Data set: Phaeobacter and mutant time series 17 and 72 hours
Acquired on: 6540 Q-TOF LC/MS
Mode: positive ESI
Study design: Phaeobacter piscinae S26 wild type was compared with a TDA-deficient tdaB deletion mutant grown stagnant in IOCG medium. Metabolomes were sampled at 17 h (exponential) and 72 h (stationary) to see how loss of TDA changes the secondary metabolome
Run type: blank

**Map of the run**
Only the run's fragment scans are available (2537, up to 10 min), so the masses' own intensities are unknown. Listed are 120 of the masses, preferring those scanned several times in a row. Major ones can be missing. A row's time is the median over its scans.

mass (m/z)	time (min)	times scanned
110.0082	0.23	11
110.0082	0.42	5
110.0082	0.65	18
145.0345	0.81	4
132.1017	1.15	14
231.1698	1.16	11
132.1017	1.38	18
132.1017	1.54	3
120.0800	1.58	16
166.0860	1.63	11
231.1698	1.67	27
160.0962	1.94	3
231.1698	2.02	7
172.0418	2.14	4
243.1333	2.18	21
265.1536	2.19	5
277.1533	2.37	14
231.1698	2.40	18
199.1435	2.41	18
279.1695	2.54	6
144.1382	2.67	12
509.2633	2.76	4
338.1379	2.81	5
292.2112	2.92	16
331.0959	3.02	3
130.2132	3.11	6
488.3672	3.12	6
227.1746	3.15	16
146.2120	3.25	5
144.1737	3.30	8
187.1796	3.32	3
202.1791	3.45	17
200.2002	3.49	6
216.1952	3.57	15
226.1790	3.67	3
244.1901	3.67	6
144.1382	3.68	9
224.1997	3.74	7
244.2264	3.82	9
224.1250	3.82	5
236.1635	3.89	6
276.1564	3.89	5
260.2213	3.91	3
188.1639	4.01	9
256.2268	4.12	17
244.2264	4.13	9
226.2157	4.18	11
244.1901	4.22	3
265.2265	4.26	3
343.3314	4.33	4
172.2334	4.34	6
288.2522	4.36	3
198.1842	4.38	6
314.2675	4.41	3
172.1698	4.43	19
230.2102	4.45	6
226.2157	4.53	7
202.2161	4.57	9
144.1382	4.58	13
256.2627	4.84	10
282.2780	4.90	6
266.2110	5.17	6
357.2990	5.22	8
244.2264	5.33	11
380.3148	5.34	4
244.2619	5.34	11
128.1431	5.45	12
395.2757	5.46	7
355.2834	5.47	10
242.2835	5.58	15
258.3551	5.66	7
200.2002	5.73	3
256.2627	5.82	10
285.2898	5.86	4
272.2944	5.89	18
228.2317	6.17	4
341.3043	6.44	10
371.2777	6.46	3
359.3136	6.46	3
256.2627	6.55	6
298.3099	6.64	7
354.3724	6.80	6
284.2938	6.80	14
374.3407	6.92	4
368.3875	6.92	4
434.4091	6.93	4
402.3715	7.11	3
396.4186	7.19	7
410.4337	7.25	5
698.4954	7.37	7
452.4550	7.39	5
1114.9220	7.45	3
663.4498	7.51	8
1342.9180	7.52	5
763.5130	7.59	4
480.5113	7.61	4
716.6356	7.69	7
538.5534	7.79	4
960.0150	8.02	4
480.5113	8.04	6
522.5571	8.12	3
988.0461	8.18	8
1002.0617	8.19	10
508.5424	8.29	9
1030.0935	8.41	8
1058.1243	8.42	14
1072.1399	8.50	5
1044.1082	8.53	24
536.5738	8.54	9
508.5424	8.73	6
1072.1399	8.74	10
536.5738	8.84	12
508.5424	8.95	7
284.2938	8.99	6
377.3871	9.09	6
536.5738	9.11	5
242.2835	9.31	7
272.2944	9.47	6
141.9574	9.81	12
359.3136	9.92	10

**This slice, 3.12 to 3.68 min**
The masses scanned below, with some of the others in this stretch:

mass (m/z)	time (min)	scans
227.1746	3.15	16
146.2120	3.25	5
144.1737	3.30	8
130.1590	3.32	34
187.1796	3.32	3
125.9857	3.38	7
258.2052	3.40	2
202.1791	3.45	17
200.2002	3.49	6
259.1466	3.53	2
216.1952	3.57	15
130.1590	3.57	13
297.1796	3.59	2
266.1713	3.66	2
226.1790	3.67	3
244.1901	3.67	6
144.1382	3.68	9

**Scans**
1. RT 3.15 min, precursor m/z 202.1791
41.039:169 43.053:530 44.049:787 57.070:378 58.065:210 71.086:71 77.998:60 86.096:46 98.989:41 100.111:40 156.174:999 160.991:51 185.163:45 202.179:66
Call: Tentatively CCCCCC(CC)NC(C)C(=O)O (C11H23NO2, [M+H]+). Likely class: Carboxylic acids and derivatives.
Fragment ions:
  202.179 = precursor
  156.174 = C10H22N+ loss of CH2O2
  100.111 = C6H14N+
  86.096 = C5H12N+
  71.086 = C5H11+
  58.065 = C3H8N+
  57.070 = C4H9+
  44.049 = C2H6N+
  43.053 = C3H7+
  41.039 = C3H5+
Possible structures for C11H23NO2 [M+H]+ (probability):
  CCCCCC(CC)NC(C)C(=O)O, p=0.50
  2-(octylamino)propanoic acid, CCCCCCCCNC(C)C(=O)O, p=0.08
  2-(octan-2-ylamino)propanoic acid, CCCCCCC(C)NC(C)C(=O)O, p=0.06
  not listed, p=0.36

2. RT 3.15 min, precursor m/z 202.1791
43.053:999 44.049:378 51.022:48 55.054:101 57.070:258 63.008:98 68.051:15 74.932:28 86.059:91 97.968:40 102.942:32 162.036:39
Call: Tentatively CCCCCC(CC)NC(C)C(=O)O (C11H23NO2, [M+H]+). Likely class: Carboxylic acids and derivatives.
Fragment ions:
  86.059 = C4H8NO+
  57.070 = C4H9+
  55.054 = C4H7+
  51.022 = C4H3+
  44.049 = C2H6N+
  43.053 = C3H7+
Possible structures for C11H23NO2 [M+H]+ (probability):
  CCCCCC(CC)NC(C)C(=O)O, p=0.52
  2-(octylamino)propanoic acid, CCCCCCCCNC(C)C(=O)O, p=0.08
  2-(octan-2-ylamino)propanoic acid, CCCCCCC(C)NC(C)C(=O)O, p=0.06
  not listed, p=0.34

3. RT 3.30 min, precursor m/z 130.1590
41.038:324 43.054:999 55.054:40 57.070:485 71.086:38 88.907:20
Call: The ion is C8H20N+. Likely class: Organonitrogen compounds.
Fragment ions:
  57.070 = C4H9+ loss of C4H11N
  43.054 = C3H7+ loss of C5H13N
  41.038 = C3H5+

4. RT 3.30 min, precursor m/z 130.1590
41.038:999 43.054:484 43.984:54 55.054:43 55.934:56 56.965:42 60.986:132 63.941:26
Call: The ion is C8H20N+. Likely class: Organonitrogen compounds.
Fragment ions:
  55.054 = C4H7+
  43.054 = C3H7+ loss of C5H13N
  41.038 = C3H5+

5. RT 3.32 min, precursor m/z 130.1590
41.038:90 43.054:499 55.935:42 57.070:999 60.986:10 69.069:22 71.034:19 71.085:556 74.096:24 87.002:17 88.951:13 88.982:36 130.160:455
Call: The ion is C8H20N+. Likely class: Organonitrogen compounds.
Fragment ions:
  130.160 = precursor
  71.085 = C5H11+ loss of C3H9N
  57.070 = C4H9+ loss of C4H11N
  43.054 = C3H7+ loss of C5H13N
  41.038 = C3H5+

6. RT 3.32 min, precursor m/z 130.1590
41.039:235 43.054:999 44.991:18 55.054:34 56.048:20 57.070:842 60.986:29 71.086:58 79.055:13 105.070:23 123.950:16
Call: The ion is C8H20N+. Likely class: Organonitrogen compounds.
Fragment ions:
  71.086 = C5H11+ loss of C3H9N
  57.070 = C4H9+ loss of C4H11N
  43.054 = C3H7+ loss of C5H13N
  41.039 = C3H5+

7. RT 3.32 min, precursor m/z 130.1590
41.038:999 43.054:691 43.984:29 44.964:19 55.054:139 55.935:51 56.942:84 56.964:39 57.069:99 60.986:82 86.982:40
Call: The ion is C8H20N+. Likely class: Organonitrogen compounds.
Fragment ions:
  57.069 = C4H9+ loss of C4H11N
  55.054 = C4H7+
  43.054 = C3H7+ loss of C5H13N
  41.038 = C3H5+

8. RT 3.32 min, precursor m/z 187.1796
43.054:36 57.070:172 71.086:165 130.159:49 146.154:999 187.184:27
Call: The ion is C10H23N2O+.
Fragment ions:
  146.154 = C8H20NO+ loss of C2H3N
  130.159 = C8H20N+ loss of C2H3NO
  71.086 = C5H11+
  57.070 = C4H9+

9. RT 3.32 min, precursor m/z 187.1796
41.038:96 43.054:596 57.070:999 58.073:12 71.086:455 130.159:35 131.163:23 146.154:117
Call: Likely formula C10H22N2O ([M+H]+, ion C10H23N2O+).
Fragment ions:
  146.154 = C8H20NO+ loss of C2H3N
  71.086 = C5H11+
  57.070 = C4H9+
  43.054 = C3H7+
  41.038 = C3H5+
Possible structures for C10H22N2O [M+H]+ (probability):
  2-amino-N-octylacetamide, CCCCCCCCNC(=O)CN, p=0.09
  1-methyl-3-octylurea, CCCCCCCCNC(=O)NC, p=0.05
  not listed, p=0.86

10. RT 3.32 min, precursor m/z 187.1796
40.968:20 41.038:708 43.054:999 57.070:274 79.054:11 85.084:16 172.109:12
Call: Likely formula C10H22N2O ([M+H]+, ion C10H23N2O+).
Fragment ions:
  57.070 = C4H9+
  43.054 = C3H7+
  41.038 = C3H5+

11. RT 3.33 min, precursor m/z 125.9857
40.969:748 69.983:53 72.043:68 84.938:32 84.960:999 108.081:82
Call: Likely inorganic or metal-containing ion.

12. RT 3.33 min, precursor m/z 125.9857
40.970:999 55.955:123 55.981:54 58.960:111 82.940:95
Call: Likely inorganic or metal-containing ion. This scan alone may not settle the call.

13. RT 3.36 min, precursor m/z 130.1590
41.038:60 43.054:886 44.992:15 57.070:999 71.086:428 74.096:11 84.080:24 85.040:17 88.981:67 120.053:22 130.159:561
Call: The ion is C8H20N+. Likely class: Organonitrogen compounds.
Fragment ions:
  130.159 = precursor
  71.086 = C5H11+ loss of C3H9N
  57.070 = C4H9+ loss of C4H11N
  43.054 = C3H7+ loss of C5H13N
  41.038 = C3H5+

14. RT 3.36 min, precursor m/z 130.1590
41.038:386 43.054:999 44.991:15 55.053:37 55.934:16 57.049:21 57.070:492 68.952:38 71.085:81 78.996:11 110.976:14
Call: The ion is C8H20N+. Likely class: Organonitrogen compounds.
Fragment ions:
  71.085 = C5H11+ loss of C3H9N
  57.070 = C4H9+ loss of C4H11N
  43.054 = C3H7+ loss of C5H13N
  41.038 = C3H5+

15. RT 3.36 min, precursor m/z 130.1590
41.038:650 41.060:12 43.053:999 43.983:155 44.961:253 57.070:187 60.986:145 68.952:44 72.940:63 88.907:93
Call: The ion is C8H20N+. Likely class: Organonitrogen compounds.
Fragment ions:
  57.070 = C4H9+ loss of C4H11N
  43.053 = C3H7+ loss of C5H13N
  41.038 = C3H5+

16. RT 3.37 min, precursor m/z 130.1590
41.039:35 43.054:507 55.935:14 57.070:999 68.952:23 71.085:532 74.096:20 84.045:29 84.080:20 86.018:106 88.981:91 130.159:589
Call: The ion is C8H20N+. Likely class: Organonitrogen compounds.
Fragment ions:
  130.159 = precursor
  71.085 = C5H11+ loss of C3H9N
  57.070 = C4H9+ loss of C4H11N
  43.054 = C3H7+ loss of C5H13N

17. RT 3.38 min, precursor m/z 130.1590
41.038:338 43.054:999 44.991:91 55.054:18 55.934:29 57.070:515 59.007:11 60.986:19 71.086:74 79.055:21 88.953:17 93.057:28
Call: The ion is C8H20N+. Likely class: Organonitrogen compounds.
Fragment ions:
  71.086 = C5H11+ loss of C3H9N
  57.070 = C4H9+ loss of C4H11N
  43.054 = C3H7+ loss of C5H13N
  41.038 = C3H5+

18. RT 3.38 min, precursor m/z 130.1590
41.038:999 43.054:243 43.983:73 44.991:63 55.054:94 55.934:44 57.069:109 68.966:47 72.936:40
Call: The ion is C8H20N+. Likely class: Organonitrogen compounds.
Fragment ions:
  57.069 = C4H9+ loss of C4H11N
  55.054 = C4H7+
  43.054 = C3H7+ loss of C5H13N
  41.038 = C3H5+

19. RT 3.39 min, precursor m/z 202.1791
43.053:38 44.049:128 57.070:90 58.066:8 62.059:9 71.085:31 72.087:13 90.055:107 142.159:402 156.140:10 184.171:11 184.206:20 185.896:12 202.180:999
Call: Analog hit: a known compound | CCCCCCCCNC(CC(=O)O)C(=O)O | [M+H]+ | delta -43.9898 | -CO2. That gives C11H23NO2 ([M+H]+). The formula is firmer than the structure.
Fragment ions:
  202.180 = precursor
  142.159 = C9H20N+ loss of C2H4O2
  90.055 = C3H8NO2+
  71.085 = C5H11+
  58.066 = C3H8N+
  57.070 = C4H9+
  44.049 = C2H6N+

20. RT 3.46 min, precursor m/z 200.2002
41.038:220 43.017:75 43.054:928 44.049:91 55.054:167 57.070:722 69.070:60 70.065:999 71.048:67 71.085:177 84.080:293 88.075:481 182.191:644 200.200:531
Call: Likely formula C12H25NO ([M+H]+, ion C12H26NO+).
Fragment ions:
  200.200 = precursor
  182.191 = C12H24N+ loss of H2O
  88.075 = C4H10NO+
  84.080 = C5H10N+
  71.085 = C5H11+
  71.048 = C4H7O+
  70.065 = C4H8N+
  69.070 = C5H9+
  57.070 = C4H9+
  55.054 = C4H7+
  44.049 = C2H6N+
  43.054 = C3H7+
  43.017 = C2H3O+
  41.038 = C3H5+

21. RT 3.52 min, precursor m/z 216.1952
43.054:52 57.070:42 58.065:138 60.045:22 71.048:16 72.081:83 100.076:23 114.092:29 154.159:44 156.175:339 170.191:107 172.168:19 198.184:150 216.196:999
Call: Likely formula C12H25NO2 ([M+H]+, ion C12H26NO2+).
Fragment ions:
  216.196 = precursor
  198.184 = C12H24NO+ loss of H2O
  170.191 = C11H24N+ loss of CH2O2
  156.175 = C10H22N+ loss of C2H4O2
  154.159 = C10H20N+ loss of C2H6O2
  114.092 = C6H12NO+
  100.076 = C5H10NO+
  72.081 = C4H10N+
  71.048 = C4H7O+
  60.045 = C2H6NO+
  58.065 = C3H8N+
  57.070 = C4H9+
  43.054 = C3H7+

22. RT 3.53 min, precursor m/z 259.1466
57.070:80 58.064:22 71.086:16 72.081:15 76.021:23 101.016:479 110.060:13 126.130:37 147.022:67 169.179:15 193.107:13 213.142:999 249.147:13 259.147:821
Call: Tentative composition C12H23N2O2S+.
Fragment ions:
  259.147 = precursor
  213.142 = C11H21N2S+ loss of CH2O2
  147.022 = C4H7N2O2S+
  101.016 = C3H5N2S+
  57.070 = C4H9+

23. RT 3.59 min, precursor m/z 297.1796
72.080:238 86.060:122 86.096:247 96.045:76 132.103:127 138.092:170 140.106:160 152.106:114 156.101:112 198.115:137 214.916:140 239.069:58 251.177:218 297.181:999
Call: Likely formula C15H24N2O4 ([M+H]+, ion C15H25N2O4+). Likely class: Carboxylic acids and derivatives.
Fragment ions:
  297.181 = precursor
  251.177 = C14H23N2O2+ loss of CH2O2
  198.115 = C13H14N2+•
  156.101 = C8H14NO2+
  152.106 = C9H14NO+
  140.106 = C8H14NO+
  138.092 = C8H12NO+
  96.045 = C5H6NO+
  86.096 = C5H12N+
  86.060 = C4H8NO+
  72.080 = C4H10N+

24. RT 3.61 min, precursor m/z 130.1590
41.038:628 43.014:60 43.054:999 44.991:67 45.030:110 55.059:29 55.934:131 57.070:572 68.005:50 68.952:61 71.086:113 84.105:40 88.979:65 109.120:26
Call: The ion is C8H20N+. Likely class: Organonitrogen compounds.
Fragment ions:
  71.086 = C5H11+ loss of C3H9N
  57.070 = C4H9+ loss of C4H11N
  43.054 = C3H7+ loss of C5H13N
  41.038 = C3H5+

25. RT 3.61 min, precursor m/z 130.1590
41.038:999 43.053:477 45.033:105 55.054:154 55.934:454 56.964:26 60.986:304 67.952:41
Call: The ion is C8H20N+. Likely class: Organonitrogen compounds.
Fragment ions:
  55.054 = C4H7+
  43.053 = C3H7+ loss of C5H13N
  41.038 = C3H5+

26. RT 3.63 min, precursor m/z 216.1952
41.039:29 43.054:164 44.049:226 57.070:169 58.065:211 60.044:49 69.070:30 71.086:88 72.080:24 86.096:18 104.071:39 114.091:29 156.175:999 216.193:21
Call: Likely formula C12H25NO2 ([M+H]+, ion C12H26NO2+).
Fragment ions:
  216.193 = precursor
  156.175 = C10H22N+ loss of C2H4O2
  71.086 = C5H11+
  60.044 = C2H6NO+
  58.065 = C3H8N+
  57.070 = C4H9+
  44.049 = C2H6N+
  43.054 = C3H7+

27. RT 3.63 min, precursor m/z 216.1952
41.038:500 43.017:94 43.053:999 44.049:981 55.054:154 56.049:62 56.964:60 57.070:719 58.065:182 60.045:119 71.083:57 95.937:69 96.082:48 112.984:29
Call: Likely formula C12H25NO2 ([M+H]+, ion C12H26NO2+).
Fragment ions:
  60.045 = C2H6NO+
  58.065 = C3H8N+
  57.070 = C4H9+
  56.049 = C3H6N+
  55.054 = C4H7+
  44.049 = C2H6N+
  43.053 = C3H7+
  43.017 = C2H3O+
  41.038 = C3H5+

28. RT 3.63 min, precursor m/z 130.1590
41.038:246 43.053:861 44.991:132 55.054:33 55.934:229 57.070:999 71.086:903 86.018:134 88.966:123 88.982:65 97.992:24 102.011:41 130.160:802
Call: The ion is C8H20N+. Likely class: Organonitrogen compounds.
Fragment ions:
  130.160 = precursor
  71.086 = C5H11+ loss of C3H9N
  57.070 = C4H9+ loss of C4H11N
  43.053 = C3H7+ loss of C5H13N
  41.038 = C3H5+

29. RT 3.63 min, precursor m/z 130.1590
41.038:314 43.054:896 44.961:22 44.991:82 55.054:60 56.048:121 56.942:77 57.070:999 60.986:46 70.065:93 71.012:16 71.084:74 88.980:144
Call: The ion is C8H20N+. Likely class: Organonitrogen compounds.
Fragment ions:
  57.070 = C4H9+ loss of C4H11N
  55.054 = C4H7+
  43.054 = C3H7+ loss of C5H13N
  41.038 = C3H5+

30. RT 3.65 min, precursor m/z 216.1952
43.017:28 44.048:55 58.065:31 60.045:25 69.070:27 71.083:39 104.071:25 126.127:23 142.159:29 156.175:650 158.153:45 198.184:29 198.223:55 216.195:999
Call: Likely formula C12H25NO2 ([M+H]+, ion C12H26NO2+).
Fragment ions:
  216.195 = precursor
  158.153 = C9H20NO+ loss of C3H6O
  156.175 = C10H22N+ loss of C2H4O2
  142.159 = C9H20N+ loss of C3H6O2
  69.070 = C5H9+
  58.065 = C3H8N+
  43.017 = C2H3O+
Possible structures for C12H25NO2 [M+H]+ (probability):
  methyl (2S)-2-(octylamino)propanoate, CCCCCCCCNC(C)C(=O)OC, p=0.12
  3-(octylamino)butanoic acid, CCCCCCCCNC(C)CC(=O)O, p=0.04
  not listed, p=0.84

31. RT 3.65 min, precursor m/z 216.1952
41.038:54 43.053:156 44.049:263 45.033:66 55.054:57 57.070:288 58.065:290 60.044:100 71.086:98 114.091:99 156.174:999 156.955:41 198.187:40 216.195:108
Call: The ion is C12H26NO2+.
Fragment ions:
  216.195 = precursor
  156.174 = C10H22N+ loss of C2H4O2
  114.091 = C6H12NO+
  71.086 = C5H11+
  60.044 = C2H6NO+
  58.065 = C3H8N+
  57.070 = C4H9+
  55.054 = C4H7+
  45.033 = C2H5O+
  44.049 = C2H6N+
  43.053 = C3H7+
  41.038 = C3H5+

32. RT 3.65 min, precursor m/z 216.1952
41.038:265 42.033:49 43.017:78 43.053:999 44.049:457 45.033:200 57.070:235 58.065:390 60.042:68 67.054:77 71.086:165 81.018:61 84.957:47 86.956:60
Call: Likely formula C12H25NO2 ([M+H]+, ion C12H26NO2+).
Fragment ions:
  71.086 = C5H11+
  67.054 = C5H7+
  58.065 = C3H8N+
  57.070 = C4H9+
  45.033 = C2H5O+
  44.049 = C2H6N+
  43.053 = C3H7+
  43.017 = C2H3O+
  41.038 = C3H5+

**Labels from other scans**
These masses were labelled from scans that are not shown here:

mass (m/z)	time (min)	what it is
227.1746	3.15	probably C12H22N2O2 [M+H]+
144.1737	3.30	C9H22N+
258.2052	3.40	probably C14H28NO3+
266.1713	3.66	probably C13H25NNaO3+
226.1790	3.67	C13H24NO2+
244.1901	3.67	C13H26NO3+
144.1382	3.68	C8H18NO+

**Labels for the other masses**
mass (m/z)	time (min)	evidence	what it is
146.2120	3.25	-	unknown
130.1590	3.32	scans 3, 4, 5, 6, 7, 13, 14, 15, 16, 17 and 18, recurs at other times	C8H20N+ (perhaps background, or a peak's tail)
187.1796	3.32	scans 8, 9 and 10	probably C10H22N2O [M+H]+
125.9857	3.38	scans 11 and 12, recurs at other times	probably an inorganic or metal-containing ion (perhaps background, or a peak's tail)
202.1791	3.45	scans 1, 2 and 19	tentatively CCCCCC(CC)NC(C)C(=O)O, C11H23NO2 [M+H]+
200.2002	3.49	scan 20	probably C12H25NO [M+H]+
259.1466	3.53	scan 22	tentatively C12H23N2O2S+
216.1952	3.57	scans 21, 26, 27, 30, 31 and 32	probably C12H25NO2 [M+H]+
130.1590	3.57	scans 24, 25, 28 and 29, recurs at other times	C8H20N+ (perhaps background, or a peak's tail)
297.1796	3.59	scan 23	probably C15H24N2O4 [M+H]+